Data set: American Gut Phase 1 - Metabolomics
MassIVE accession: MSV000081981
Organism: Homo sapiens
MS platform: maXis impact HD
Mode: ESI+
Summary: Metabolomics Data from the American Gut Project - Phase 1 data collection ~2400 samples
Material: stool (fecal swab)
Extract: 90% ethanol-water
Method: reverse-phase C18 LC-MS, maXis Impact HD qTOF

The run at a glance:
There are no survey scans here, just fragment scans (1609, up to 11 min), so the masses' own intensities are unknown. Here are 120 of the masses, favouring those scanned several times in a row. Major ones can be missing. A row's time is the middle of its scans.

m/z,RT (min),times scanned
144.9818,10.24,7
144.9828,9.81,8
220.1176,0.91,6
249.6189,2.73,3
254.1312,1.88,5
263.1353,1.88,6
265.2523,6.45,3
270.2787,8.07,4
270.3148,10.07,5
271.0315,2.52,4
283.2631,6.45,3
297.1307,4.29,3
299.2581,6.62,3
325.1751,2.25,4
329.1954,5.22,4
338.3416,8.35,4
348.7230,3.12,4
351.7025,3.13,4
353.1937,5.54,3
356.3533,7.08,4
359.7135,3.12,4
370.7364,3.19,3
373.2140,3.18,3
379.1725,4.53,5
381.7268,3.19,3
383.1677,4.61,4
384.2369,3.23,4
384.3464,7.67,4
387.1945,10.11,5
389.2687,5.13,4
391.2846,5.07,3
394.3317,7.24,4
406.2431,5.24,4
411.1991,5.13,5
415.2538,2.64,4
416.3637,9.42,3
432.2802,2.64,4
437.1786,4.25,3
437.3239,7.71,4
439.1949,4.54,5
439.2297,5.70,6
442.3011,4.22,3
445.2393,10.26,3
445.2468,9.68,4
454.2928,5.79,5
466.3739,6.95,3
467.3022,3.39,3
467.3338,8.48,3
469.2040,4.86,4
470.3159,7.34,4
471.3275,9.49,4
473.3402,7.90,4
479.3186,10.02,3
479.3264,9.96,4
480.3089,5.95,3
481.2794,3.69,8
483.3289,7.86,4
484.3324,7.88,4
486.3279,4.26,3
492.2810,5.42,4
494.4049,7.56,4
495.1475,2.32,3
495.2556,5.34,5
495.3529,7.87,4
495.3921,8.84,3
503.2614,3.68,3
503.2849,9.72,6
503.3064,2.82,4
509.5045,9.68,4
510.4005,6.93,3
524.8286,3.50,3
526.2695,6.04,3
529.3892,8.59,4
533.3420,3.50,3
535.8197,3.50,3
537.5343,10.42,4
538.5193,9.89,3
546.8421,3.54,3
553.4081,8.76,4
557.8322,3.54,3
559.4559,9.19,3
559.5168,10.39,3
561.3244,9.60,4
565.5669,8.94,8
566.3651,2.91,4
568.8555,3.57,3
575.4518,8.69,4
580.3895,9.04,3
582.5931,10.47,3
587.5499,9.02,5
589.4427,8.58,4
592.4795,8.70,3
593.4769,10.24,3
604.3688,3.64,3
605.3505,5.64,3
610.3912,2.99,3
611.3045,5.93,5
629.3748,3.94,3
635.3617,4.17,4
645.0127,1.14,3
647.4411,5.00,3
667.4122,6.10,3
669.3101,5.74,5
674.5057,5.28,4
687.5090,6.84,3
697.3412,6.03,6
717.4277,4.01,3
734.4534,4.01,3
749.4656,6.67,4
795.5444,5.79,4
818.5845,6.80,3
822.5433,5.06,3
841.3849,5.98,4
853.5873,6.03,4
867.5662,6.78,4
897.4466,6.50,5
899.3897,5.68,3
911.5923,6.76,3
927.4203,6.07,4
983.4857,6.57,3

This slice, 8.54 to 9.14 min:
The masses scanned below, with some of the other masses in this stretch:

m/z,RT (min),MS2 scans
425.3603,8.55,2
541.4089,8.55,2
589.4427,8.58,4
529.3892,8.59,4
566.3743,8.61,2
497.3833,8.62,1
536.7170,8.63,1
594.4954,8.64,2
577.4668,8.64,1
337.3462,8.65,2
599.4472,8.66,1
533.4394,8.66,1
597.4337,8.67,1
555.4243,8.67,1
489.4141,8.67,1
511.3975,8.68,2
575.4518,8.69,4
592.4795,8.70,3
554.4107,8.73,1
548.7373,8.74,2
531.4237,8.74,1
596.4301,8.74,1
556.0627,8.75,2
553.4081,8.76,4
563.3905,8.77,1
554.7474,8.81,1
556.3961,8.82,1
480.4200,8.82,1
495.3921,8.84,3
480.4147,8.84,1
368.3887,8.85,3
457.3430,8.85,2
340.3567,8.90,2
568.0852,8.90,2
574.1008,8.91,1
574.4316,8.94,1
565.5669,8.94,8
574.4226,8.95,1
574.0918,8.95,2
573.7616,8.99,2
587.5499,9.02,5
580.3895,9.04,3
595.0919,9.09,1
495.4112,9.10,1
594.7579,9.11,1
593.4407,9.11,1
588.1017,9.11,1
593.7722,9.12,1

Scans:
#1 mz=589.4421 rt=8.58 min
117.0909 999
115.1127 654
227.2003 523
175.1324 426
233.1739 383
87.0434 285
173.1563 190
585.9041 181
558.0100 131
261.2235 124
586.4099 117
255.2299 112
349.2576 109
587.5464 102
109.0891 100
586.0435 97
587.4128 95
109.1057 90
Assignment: Best ion formula, uncertain: C36H61O6+. This scan alone may not settle the call. (p = 0.82).
Peak formulas, by exact mass:
  349.2576 C18H37O6+
  255.2299 C16H31O2+
  233.1739 C12H25O4+
  227.2003 C14H27O2+
  175.1324 C9H19O3+
  117.0909 C6H13O2+
  87.0434 C4H7O2+

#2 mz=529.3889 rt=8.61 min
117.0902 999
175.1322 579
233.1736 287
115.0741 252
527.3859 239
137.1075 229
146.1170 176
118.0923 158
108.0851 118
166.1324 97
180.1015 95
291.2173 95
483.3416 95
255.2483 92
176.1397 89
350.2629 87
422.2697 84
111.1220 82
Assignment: Best ion formula, uncertain: C33H53O5+. This scan alone may not settle the call. (p = 0.78).
Peak formulas, by exact mass:
  483.3416 C31H47O4+
  233.1736 C12H25O4+
  175.1322 C9H19O3+
  117.0902 C6H13O2+
  115.0741 C6H11O2+

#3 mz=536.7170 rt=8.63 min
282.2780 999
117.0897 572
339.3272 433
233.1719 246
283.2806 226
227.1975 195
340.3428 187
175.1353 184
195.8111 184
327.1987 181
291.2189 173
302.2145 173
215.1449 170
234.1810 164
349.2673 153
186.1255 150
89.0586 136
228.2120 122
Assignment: By mass alone: 89.0586 C4H9O2+.

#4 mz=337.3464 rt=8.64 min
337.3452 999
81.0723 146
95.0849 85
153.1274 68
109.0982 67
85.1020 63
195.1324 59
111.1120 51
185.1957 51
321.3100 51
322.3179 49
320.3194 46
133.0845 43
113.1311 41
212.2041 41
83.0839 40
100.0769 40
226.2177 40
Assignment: Best ion formula, uncertain: C23H45O+.

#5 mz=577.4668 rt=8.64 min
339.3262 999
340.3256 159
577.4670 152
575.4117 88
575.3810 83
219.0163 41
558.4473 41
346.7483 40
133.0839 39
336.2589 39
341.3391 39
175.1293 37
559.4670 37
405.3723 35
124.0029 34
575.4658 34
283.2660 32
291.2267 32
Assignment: Best ion formula, uncertain: C32H65O8+. This scan alone may not settle the call. (p = 0.79).
Peak formulas, by exact mass:
  577.4670 C32H65O8+ precursor
  339.3262 C22H43O2+

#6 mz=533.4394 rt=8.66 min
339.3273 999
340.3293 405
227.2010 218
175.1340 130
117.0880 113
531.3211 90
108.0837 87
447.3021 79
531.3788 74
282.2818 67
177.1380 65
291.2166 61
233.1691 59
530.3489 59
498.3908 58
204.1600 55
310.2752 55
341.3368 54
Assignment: Best ion formula, uncertain: C30H61O7+. This scan alone may not settle the call.

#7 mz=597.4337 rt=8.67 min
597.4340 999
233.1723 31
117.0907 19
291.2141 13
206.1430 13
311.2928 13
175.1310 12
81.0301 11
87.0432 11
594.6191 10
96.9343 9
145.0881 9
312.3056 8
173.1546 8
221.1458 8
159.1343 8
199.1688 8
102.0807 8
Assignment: Best ion formula, uncertain: C32H62NaO8+. Another ion of the same compound would help confirm this.

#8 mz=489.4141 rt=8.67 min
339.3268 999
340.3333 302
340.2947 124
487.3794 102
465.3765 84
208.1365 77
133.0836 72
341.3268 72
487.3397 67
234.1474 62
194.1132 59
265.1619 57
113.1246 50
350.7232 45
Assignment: Best ion formula, uncertain: C28H57O6+. This scan alone may not settle the call.

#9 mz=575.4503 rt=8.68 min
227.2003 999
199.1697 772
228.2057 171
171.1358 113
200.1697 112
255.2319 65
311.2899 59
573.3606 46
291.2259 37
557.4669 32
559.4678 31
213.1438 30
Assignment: Best ion formula, uncertain: C32H63O8+. This scan alone may not settle the call.

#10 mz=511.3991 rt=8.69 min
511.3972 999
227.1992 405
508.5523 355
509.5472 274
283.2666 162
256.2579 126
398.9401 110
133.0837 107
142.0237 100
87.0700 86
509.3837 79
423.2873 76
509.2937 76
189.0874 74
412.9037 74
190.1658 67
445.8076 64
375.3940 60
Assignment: Best ion formula, uncertain: C28H56NaO6+. This scan alone may not settle the call.

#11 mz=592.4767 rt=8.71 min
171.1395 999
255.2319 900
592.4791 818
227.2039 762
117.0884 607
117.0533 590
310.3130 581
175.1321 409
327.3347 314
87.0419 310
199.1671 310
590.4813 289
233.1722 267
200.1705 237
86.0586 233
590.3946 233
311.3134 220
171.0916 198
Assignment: Best ion formula, uncertain: C32H66NO8+. This scan alone may not settle the call.

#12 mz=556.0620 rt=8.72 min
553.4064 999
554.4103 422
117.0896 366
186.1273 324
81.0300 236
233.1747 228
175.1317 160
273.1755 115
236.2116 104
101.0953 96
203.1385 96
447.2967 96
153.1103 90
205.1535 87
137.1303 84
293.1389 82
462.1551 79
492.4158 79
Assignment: Unassigned.

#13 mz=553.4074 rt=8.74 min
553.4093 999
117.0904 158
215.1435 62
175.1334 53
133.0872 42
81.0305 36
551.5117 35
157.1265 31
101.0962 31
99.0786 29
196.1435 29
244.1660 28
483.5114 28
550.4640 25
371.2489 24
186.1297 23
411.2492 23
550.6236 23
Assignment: By mass alone: 101.0962 C6H13O+.

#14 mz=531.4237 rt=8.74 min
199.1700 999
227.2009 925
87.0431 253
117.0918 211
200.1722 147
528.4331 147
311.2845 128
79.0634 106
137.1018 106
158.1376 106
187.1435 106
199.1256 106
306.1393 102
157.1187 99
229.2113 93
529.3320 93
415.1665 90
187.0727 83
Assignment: Best ion formula, uncertain: C30H59O7+. This scan alone may not settle the call.

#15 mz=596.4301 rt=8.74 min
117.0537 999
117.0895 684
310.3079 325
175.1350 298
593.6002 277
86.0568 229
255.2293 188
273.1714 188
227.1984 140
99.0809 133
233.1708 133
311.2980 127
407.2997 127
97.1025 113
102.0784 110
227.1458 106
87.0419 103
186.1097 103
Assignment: By mass alone: 117.0537 C5H9O3+, 99.0809 C6H11O+.

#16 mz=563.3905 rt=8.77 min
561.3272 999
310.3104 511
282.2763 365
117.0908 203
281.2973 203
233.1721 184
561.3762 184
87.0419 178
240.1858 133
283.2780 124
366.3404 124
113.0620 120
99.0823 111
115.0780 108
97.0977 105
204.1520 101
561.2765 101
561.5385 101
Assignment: Best ion formula, uncertain: C33H55O7+. This scan alone may not settle the call. Some main peaks are unassigned, so the spectrum may be mixed.

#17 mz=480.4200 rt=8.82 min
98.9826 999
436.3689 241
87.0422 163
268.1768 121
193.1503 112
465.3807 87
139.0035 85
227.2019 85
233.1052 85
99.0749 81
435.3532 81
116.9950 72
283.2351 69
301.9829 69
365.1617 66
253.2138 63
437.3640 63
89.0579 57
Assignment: Best ion formula, uncertain: C26H59NO4P+. This scan alone may not settle the call. Some main peaks are unassigned, so the spectrum may be mixed.

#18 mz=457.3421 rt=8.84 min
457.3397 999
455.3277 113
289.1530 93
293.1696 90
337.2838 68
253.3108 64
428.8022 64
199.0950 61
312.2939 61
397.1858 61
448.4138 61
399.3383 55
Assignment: Best ion formula, uncertain: C24H51NaO4P+. This scan alone may not settle the call.

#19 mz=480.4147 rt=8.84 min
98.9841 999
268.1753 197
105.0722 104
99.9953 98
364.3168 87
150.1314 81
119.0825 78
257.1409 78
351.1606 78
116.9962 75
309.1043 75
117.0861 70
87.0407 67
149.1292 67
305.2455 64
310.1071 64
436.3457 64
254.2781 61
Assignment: Best ion formula, uncertain: C26H59NO4P+. This scan alone may not settle the call. (p = 0.65).
Candidates for C26H55O4P [M+NH4]+, with the chance of each:
  didodecyl ethyl phosphate, CCCCCCCCCCCCOP(=O)(OCC)OCCCCCCCCCCCC 0.20
  something else 0.80
Peak formulas, by exact mass:
  98.9841 H4O4P+

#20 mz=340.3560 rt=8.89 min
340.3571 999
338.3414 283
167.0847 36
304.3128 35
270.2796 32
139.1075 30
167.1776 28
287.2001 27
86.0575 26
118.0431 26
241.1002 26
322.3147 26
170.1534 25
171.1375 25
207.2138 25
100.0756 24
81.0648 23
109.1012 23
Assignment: Ion formula C22H46NO+; adduct and structure open. This scan alone may not settle the call.

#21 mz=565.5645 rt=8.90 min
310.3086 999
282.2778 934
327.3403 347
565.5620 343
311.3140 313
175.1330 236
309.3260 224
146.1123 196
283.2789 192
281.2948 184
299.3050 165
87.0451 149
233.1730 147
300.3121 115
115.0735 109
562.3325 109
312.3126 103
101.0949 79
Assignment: Ion C36H73N2O2+, likely [M+H]+ of C36H72N2O2; structure open. This scan alone may not settle the call. (p = 0.71).
Candidates for C36H72N2O2 [M+H]+, with the chance of each:
  N-[2-(hexadecanoylamino)ethyl]octadecanamide, CCCCCCCCCCCCCCCCCC(=O)NCCNC(=O)CCCCCCCCCCCCCCC 0.21
  N-[4-(hexadecanoylamino)butyl]hexadecanamide, CCCCCCCCCCCCCCCC(=O)NCCCCNC(=O)CCCCCCCCCCCCCCC 0.12
  something else 0.67
Peak formulas, by exact mass:
  565.5620 C36H73N2O2+ precursor
  310.3086 C20H40NO+
  309.3260 C20H41N2+
  299.3050 C18H39N2O+
  282.2778 C18H36NO+
  281.2948 C18H37N2+
  101.0949 C6H13O+

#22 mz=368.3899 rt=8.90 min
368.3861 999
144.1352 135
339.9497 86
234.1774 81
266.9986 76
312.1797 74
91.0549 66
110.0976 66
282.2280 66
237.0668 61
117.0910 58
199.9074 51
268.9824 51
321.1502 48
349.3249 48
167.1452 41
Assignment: Ion formula C24H50NO+; adduct and structure open. This scan alone may not settle the call.

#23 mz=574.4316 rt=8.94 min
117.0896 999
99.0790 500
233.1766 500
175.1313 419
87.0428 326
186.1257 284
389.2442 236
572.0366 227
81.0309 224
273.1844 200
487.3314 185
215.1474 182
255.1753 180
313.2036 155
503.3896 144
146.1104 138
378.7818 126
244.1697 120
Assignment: Best ion formula, uncertain: C31H60NO8+. (p = 0.57).
Peak formulas, by exact mass:
  503.3896 C28H55O7+
  313.2036 C20H27NO2+•
  273.1844 C18H25O2+
  244.1697 C16H22NO+
  233.1766 C15H23NO+•
  186.1257 C13H16N+
  175.1313 C9H19O3+
  117.0896 C6H13O2+
  99.0790 C6H11O+
  87.0428 C4H7O2+

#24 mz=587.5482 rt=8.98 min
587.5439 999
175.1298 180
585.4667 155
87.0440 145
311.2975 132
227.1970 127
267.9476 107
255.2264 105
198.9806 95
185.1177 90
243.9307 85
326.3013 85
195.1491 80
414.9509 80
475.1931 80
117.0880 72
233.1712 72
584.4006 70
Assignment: Appears at about the same time as scan 21, and the two masses fit one molecule, C36H72N2O2, as [M+H]+ there and [M+Na]+ here. The ion is then C36H72N2NaO2+.

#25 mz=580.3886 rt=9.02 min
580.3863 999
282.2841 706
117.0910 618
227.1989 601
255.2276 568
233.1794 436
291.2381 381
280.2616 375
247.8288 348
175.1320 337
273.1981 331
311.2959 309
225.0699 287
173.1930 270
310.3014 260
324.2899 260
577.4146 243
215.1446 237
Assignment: By mass alone: 117.0910 C6H13O2+.

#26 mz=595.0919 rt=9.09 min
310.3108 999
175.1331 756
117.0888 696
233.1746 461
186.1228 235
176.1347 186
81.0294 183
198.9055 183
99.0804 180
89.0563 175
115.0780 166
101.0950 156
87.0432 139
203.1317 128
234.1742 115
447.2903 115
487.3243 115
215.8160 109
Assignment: By mass alone: 99.0804 C6H11O+, 87.0432 C4H7O2+.

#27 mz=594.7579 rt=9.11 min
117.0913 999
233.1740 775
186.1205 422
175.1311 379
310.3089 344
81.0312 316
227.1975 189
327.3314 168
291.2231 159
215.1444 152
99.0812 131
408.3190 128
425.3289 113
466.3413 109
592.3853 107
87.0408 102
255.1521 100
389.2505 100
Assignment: By mass alone: 117.0913 C6H13O2+.

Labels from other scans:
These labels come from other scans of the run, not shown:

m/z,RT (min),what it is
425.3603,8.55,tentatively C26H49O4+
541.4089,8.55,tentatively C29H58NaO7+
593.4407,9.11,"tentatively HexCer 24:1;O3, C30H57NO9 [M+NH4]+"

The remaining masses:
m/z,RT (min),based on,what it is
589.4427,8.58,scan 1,tentatively C36H61O6+
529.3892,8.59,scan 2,tentatively C33H53O5+
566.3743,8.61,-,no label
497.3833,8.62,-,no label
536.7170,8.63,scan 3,no label
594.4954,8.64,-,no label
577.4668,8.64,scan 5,tentatively C32H65O8+
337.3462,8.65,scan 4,tentatively C23H45O+
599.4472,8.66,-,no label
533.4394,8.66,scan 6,tentatively C30H61O7+
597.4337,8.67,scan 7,tentatively C32H62NaO8+
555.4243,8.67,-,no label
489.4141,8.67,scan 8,tentatively C28H57O6+
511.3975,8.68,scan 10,tentatively C28H56NaO6+
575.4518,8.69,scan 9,tentatively C32H63O8+
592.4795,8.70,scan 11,tentatively C32H66NO8+
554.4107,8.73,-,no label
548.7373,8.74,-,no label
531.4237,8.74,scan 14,tentatively C30H59O7+
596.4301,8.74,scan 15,no label
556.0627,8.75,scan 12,no label
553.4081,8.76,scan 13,no label
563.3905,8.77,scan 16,tentatively C33H55O7+ (the spectrum may be mixed)
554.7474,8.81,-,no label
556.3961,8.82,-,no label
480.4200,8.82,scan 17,tentatively C26H59NO4P+ (the spectrum may be mixed)
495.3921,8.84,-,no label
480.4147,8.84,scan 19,tentatively C26H59NO4P+
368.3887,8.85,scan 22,probably C24H50NO+
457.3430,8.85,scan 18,tentatively C24H51NaO4P+
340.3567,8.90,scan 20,probably C22H46NO+
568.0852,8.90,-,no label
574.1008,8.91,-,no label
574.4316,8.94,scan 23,tentatively C31H60NO8+
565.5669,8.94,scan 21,probably C36H72N2O2 [M+H]+
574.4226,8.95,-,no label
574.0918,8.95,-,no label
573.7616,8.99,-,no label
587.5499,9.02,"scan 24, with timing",probably [M+Na]+ of the molecule that gives 565.5669 (C36H72N2O2)
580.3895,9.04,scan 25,no label
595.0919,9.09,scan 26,no label
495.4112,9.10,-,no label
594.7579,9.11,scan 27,no label
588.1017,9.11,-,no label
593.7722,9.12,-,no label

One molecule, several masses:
- At 8.94 min, 2 masses probably come from one molecule, C36H72N2O2: 565.5669 [M+H]+ and 587.5499 [M+Na]+.